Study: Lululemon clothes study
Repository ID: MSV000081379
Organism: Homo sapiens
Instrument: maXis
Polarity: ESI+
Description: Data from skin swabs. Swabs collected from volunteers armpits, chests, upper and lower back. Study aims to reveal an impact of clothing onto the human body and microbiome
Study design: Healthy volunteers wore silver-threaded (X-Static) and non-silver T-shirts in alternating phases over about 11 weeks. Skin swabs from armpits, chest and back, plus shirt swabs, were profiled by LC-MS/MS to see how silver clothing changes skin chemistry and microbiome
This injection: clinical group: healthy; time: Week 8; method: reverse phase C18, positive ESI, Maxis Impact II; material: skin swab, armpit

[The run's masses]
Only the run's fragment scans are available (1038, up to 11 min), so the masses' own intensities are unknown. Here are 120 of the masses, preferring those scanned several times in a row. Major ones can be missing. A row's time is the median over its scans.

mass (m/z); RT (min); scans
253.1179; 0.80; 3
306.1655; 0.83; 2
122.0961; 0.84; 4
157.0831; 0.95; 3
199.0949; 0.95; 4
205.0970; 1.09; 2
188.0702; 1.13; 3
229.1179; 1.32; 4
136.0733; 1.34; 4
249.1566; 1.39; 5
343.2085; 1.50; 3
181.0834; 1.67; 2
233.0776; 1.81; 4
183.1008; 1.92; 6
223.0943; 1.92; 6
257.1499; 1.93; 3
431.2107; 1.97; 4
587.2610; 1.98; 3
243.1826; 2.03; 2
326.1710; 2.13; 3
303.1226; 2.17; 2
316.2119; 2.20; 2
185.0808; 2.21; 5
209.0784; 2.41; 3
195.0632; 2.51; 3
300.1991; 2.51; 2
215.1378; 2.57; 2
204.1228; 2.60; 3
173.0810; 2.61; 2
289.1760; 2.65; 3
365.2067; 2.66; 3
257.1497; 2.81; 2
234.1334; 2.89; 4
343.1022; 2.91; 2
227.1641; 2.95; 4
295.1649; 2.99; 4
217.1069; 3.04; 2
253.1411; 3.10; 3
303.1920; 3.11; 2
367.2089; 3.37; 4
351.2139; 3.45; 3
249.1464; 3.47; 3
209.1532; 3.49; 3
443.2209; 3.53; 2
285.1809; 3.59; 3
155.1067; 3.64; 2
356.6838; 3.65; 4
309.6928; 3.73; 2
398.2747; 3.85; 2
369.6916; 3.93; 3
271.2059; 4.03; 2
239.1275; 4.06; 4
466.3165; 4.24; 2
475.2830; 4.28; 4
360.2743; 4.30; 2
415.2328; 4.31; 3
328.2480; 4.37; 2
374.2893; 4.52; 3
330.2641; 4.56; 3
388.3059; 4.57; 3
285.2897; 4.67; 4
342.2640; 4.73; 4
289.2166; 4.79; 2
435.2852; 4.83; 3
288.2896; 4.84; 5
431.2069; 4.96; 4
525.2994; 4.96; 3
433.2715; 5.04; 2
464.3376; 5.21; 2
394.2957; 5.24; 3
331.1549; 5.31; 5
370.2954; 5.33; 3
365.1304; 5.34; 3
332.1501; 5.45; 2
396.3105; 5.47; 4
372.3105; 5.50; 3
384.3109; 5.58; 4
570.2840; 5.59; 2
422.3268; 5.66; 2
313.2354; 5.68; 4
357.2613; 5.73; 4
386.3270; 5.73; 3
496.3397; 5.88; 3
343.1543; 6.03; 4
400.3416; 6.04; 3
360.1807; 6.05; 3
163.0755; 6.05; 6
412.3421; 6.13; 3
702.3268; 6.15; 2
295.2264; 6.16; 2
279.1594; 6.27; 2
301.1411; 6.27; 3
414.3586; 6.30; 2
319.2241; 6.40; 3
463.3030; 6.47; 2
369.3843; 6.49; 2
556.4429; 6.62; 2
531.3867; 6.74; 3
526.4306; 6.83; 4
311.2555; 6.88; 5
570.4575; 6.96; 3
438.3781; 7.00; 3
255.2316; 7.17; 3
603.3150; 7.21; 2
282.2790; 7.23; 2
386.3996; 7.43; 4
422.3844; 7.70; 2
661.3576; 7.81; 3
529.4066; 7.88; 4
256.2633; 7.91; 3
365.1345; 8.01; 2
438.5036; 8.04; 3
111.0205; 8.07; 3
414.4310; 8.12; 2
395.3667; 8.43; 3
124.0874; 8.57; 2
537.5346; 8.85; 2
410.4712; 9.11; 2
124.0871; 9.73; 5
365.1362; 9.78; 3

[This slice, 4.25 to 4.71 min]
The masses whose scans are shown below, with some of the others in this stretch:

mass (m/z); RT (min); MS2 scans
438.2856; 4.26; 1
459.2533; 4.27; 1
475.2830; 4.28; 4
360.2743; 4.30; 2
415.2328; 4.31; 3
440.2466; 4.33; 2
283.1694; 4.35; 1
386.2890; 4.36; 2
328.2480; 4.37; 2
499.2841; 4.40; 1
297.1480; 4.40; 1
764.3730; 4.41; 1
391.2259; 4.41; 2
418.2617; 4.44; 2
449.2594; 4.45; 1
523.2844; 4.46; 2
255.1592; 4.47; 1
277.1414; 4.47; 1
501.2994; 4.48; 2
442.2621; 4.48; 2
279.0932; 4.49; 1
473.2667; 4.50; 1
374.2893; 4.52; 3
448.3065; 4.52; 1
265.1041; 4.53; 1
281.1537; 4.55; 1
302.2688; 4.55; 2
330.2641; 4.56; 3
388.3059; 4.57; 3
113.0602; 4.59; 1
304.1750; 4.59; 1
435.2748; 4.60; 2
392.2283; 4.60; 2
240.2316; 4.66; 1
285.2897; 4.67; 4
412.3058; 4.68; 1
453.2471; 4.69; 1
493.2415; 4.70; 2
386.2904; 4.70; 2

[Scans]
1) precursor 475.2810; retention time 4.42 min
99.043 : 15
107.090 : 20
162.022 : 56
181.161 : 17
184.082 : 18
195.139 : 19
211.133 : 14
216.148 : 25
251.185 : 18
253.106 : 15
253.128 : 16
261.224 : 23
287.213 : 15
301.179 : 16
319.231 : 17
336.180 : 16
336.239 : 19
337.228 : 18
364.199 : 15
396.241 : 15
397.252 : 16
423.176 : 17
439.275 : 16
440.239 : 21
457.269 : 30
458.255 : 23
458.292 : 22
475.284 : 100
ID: Neutral losses: NH3 to 458.255, H2O to 457.269. Candidate ion formulas, none certain: C26H39N2O6+, score 0.54; C23H43N2O6S+, score 0.21. If C26H39N2O6+: fragment formulas: 458.255 C26H36NO6+, 457.269 C26H37N2O5+, 440.239 C26H34NO5+, 397.252 C24H33N2O3+, 396.241 C21H34NO6+, 337.228 C22H29N2O+, 336.239 C16H34NO6+, 336.180 C18H26NO5+, 287.213 C18H27N2O+, 261.224 C18H29O+, 253.106 C13H17O5+, 251.185 C12H27O5+, 211.133 C12H19O3+, 195.139 C12H19O2+, 184.082 C5H14NO6+, 99.043 C5H7O2+.

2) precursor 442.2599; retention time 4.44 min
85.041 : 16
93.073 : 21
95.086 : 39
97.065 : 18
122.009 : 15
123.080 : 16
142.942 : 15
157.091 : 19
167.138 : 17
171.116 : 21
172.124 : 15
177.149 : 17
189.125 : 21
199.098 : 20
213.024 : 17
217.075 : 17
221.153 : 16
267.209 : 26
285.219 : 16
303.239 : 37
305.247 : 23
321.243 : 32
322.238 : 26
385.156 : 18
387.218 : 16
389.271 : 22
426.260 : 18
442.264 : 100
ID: Ion C23H40NO5S+, likely [M+H]+ of C23H39NO5S; structure open. This scan alone may not settle the call. Estimated probability 0.77.
Peaks:
m/z 95.086 C7H11+
m/z 97.065 C6H9O+
m/z 122.009 C2H4NO5+
m/z 123.080 C8H11O+
m/z 171.116 C13H15+
m/z 177.149 C9H21O3+
m/z 199.098 C10H15O4+
m/z 221.153 C14H21O2+
m/z 267.209 C20H27+
m/z 285.219 C20H29O+
m/z 305.247 C20H33O2+ loss of C3H7NO3S
m/z 387.218 C20H35O5S+ loss of C3H5N
m/z 442.264 C23H40NO5S+ (precursor)

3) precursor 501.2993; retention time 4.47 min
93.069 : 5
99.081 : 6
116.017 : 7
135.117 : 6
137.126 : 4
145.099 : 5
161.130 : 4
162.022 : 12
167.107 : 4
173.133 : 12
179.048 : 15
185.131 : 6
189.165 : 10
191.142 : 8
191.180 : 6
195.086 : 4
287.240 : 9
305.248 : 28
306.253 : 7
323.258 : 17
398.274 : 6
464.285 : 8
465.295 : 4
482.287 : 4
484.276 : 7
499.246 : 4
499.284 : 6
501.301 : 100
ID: Ion C25H45N2O6S+, likely [M+H]+ of C25H44N2O6S; structure open. Estimated probability 0.74.
Peaks:
m/z 93.069 C7H9+
m/z 99.081 C6H11O+
m/z 116.017 C4H6NOS+
m/z 135.117 C10H15+
m/z 145.099 C6H13N2O2+
m/z 161.130 C7H17N2O2+
m/z 162.022 C5H8NO3S+
m/z 167.107 C10H15O2+
m/z 173.133 C13H17+
m/z 185.131 C14H17+
m/z 191.142 C13H19O+
m/z 191.180 C14H23+
m/z 398.274 C22H40NO3S+ loss of C3H5NO3
m/z 484.276 C25H42NO6S+ loss of NH3
m/z 501.301 C25H45N2O6S+ (precursor)
Structure candidates for C25H44N2O6S [M+H]+, most likely first:
CCCCCCCCCCC=CC=CC(SCC(N)C(=O)NCC(=O)O)C(O)CCCC(=O)O: 0.38
not listed: 0.62

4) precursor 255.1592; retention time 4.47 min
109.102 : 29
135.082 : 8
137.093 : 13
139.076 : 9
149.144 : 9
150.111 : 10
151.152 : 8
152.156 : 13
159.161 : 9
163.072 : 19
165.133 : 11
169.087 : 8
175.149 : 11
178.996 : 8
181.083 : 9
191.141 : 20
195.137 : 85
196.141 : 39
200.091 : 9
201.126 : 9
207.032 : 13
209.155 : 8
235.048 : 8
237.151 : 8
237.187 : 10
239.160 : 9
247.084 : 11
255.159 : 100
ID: Ion formula probably C14H23O4+. Estimated probability 0.57.
Peaks:
m/z 109.102 C8H13+ loss of C6H10O4
m/z 135.082 C9H11O+ loss of C5H12O3
m/z 139.076 C8H11O2+ loss of C6H12O2
m/z 169.087 C9H13O3+ loss of C5H10O
m/z 175.149 C13H19+ loss of CH4O4
m/z 191.141 C13H19O+ loss of CH2O2 + H2O
m/z 195.137 C12H19O2+ loss of C2H4O2
m/z 201.126 C14H17O+ loss of 3 H2O
m/z 209.155 C13H21O2+ loss of CH2O2
m/z 237.151 C14H21O3+ loss of H2O
m/z 255.159 C14H23O4+ (precursor)

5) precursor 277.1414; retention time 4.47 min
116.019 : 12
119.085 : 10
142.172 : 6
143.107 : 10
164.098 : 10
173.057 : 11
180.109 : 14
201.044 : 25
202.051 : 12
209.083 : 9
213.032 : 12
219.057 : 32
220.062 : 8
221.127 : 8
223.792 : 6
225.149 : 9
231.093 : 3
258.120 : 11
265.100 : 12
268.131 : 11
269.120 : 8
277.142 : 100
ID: Ion formula probably C14H22NaO4+. This ion alone may not settle the call.

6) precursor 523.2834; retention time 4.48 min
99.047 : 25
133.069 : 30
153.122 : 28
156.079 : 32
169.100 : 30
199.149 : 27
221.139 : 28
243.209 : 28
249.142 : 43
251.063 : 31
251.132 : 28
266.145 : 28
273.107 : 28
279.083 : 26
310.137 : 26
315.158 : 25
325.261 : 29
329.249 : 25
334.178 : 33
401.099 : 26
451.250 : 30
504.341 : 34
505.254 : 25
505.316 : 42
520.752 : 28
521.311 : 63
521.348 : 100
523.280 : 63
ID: Appears at about the same time as scan 3, and together they fit one molecule, C25H44N2O6S, as [M+H]+ there and [M+Na]+ here. That would make the ion C25H44N2NaO6S+.
Peaks:
m/z 133.069 C6H13OS+
m/z 156.079 C9H11NNa+
m/z 199.149 C15H19+
m/z 251.132 C11H23O4S+
m/z 334.178 C17H29NNaO2S+ loss of C8H15NO4
m/z 523.280 C25H44N2NaO6S+ (precursor)

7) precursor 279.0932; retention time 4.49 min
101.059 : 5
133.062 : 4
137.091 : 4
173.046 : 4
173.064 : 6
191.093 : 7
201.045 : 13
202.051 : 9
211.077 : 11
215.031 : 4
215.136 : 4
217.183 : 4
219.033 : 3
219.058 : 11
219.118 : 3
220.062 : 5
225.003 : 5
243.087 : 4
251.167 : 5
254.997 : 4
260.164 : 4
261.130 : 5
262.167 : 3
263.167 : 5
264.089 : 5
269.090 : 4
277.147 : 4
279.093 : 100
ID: Ion formula probably C18H16OP+. This scan alone may not settle the call.

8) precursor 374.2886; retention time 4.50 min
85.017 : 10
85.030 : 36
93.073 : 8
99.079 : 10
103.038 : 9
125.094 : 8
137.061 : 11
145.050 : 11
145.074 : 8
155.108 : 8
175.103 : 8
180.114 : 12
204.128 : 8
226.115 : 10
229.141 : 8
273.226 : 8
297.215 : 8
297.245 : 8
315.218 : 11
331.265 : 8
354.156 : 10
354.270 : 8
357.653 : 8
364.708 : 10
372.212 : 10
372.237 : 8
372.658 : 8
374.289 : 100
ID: Neutral losses: C3H9N to 315.218. Fragments with one fitting formula: 103.038 C4H7O3+, 85.030 C4H5O2+. Candidate ion formulas, none certain: C20H40NO5+, score 0.24.

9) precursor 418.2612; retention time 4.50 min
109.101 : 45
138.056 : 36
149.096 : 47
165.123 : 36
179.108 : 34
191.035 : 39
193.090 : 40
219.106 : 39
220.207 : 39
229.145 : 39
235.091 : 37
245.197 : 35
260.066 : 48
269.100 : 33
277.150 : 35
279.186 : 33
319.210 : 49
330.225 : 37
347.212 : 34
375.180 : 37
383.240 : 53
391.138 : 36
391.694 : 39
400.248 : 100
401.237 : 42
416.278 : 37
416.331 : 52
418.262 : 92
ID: Ion formula probably C21H40NO5S+. This scan alone may not settle the call.

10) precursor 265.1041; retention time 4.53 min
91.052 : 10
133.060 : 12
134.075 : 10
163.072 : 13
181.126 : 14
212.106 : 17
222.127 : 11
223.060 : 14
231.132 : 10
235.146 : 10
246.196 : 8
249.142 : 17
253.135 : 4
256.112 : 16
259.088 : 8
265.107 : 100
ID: Ion formula probably C12H18NaO5+. This ion alone may not settle the call.

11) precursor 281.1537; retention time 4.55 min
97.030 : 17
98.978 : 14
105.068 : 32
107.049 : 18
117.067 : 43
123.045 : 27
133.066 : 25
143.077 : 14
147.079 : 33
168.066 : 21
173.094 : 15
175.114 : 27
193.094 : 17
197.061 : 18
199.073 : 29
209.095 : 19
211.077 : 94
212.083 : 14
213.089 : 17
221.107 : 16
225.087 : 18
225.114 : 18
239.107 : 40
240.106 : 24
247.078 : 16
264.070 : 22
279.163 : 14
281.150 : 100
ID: Ion formula probably C19H21O2+.

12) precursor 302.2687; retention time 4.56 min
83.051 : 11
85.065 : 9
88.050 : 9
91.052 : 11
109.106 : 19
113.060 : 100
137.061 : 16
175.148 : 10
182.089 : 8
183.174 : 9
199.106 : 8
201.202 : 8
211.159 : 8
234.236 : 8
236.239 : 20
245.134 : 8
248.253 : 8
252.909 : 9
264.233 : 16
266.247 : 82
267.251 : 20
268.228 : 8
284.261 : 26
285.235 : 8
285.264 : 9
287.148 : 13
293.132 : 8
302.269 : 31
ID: Ion formula probably C17H36NO3+. Estimated probability 0.59.
Peaks:
m/z 85.065 C5H9O+
m/z 113.060 C6H9O2+
m/z 183.174 C12H23O+ loss of C5H13NO2
m/z 236.239 C16H30N+
m/z 266.247 C17H32NO+ loss of 2 H2O
m/z 268.228 C16H30NO2+
m/z 284.261 C17H34NO2+ loss of H2O
m/z 302.269 C17H36NO3+ (precursor)

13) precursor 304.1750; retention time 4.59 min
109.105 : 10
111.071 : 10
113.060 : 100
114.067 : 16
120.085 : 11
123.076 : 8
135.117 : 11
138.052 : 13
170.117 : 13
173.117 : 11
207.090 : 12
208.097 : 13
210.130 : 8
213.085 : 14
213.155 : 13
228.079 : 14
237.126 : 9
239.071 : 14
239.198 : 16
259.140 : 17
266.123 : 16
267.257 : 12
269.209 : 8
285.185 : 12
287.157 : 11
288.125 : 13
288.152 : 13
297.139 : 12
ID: Ion C14H26NO6+, likely [M+NH4]+ of C14H22O6; structure open. This scan alone may not settle the call. Estimated probability 0.91.
Peaks:
m/z 113.060 C6H9O2+ loss of C8H17NO4
m/z 135.117 C10H15+ loss of C4H11NO6
m/z 170.117 C9H16NO2+ loss of C5H10O4
m/z 173.117 C9H17O3+ loss of C5H9NO3
m/z 208.097 C11H14NO3+
Structure candidates for C14H22O6 [M+NH4]+, most likely first:
C=C(C)C(=O)OCCOCCOCCOC(=O)C(=C)C: 0.45
CC=CC(=O)OCCOCCOCCOC(=O)C=CC: 0.04
not listed: 0.51

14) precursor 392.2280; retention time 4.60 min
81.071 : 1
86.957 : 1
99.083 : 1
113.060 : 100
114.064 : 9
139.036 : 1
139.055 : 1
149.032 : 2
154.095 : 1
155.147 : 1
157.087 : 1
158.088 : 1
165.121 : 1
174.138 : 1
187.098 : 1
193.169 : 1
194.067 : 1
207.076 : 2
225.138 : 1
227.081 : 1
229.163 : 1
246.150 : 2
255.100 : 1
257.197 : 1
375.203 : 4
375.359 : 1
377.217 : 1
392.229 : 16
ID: Unassigned.

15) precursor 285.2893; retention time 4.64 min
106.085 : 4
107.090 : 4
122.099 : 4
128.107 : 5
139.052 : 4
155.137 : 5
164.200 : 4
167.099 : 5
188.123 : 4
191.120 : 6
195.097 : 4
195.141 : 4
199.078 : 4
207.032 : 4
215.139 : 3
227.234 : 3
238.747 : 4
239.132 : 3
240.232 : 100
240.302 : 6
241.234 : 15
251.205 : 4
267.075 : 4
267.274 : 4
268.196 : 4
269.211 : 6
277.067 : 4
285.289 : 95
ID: Ion formula probably C17H37N2O+. Estimated probability 0.56.
Peaks:
m/z 128.107 C7H14NO+ loss of C10H23N
m/z 240.232 C15H30NO+ loss of C2H7N
m/z 285.289 C17H37N2O+ (precursor)
Structure candidates for C17H36N2O [M+H]+, most likely first:
N-[3-(Dimethylamino)propyl]dodecanamide, CCCCCCCCCCCC(=O)NCCCN(C)C: 0.12
N-[2-(dimethylamino)ethyl]tridecanamide, CCCCCCCCCCCCC(=O)NCCN(C)C: 0.07
not listed: 0.81

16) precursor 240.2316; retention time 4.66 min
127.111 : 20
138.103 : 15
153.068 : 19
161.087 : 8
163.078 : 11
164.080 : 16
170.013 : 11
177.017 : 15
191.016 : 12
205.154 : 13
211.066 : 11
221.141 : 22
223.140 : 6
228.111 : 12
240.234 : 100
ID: Ion formula probably C15H30NO+. This scan alone may not settle the call.

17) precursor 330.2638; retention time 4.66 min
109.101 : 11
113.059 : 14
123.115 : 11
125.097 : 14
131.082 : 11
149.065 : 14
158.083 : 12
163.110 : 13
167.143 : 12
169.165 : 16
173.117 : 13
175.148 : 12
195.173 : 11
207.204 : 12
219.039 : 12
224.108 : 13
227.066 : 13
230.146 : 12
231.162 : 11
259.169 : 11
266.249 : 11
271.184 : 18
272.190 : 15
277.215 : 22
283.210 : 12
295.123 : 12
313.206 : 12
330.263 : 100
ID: Ion formula probably C18H36NO4+. This scan alone may not settle the call.

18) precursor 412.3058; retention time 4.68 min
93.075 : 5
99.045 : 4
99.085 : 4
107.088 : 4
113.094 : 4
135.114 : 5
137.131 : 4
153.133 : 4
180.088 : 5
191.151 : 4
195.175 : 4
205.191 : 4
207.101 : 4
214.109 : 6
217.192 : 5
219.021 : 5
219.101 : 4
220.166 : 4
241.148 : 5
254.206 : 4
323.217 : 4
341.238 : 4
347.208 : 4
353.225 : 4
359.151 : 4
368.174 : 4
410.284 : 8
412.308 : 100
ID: Ion formula probably C23H42NO5+. This scan alone may not settle the call.

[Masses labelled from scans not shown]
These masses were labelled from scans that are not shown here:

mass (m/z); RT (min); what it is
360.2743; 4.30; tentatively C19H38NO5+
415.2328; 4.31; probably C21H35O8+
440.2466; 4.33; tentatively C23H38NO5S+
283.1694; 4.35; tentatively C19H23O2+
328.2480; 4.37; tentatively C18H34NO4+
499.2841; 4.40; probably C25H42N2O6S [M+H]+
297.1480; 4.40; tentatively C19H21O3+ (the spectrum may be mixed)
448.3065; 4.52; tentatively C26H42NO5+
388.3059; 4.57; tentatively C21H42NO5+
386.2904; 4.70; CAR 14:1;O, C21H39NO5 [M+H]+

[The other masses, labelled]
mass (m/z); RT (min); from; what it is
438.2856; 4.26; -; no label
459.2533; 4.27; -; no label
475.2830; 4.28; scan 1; no label
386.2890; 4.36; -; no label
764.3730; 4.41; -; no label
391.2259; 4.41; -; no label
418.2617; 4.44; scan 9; tentatively C21H40NO5S+
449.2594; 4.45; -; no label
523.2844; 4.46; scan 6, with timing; probably [M+Na]+ of the molecule that gives 501.2994 (C25H44N2O6S)
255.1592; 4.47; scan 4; tentatively C14H23O4+
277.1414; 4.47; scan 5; tentatively C14H22NaO4+
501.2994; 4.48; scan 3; probably C25H44N2O6S [M+H]+
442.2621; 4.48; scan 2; probably C23H39NO5S [M+H]+
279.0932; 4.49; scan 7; tentatively C18H16OP+
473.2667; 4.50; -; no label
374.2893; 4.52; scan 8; no label
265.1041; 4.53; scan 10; tentatively C12H18NaO5+
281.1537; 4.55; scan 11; tentatively C19H21O2+
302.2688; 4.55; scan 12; tentatively C17H36NO3+
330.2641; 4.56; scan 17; tentatively C18H36NO4+
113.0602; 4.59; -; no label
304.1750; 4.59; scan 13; probably C14H22O6 [M+NH4]+
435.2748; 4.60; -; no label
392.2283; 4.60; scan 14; no label
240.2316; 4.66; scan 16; tentatively C15H30NO+
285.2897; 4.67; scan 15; tentatively C17H37N2O+
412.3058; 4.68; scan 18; tentatively C23H42NO5+
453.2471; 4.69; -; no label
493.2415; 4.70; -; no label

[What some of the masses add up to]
- At 4.48 min, 2 masses probably come from one molecule, C25H44N2O6S: 501.2994 [M+H]+ and 523.2844 [M+Na]+.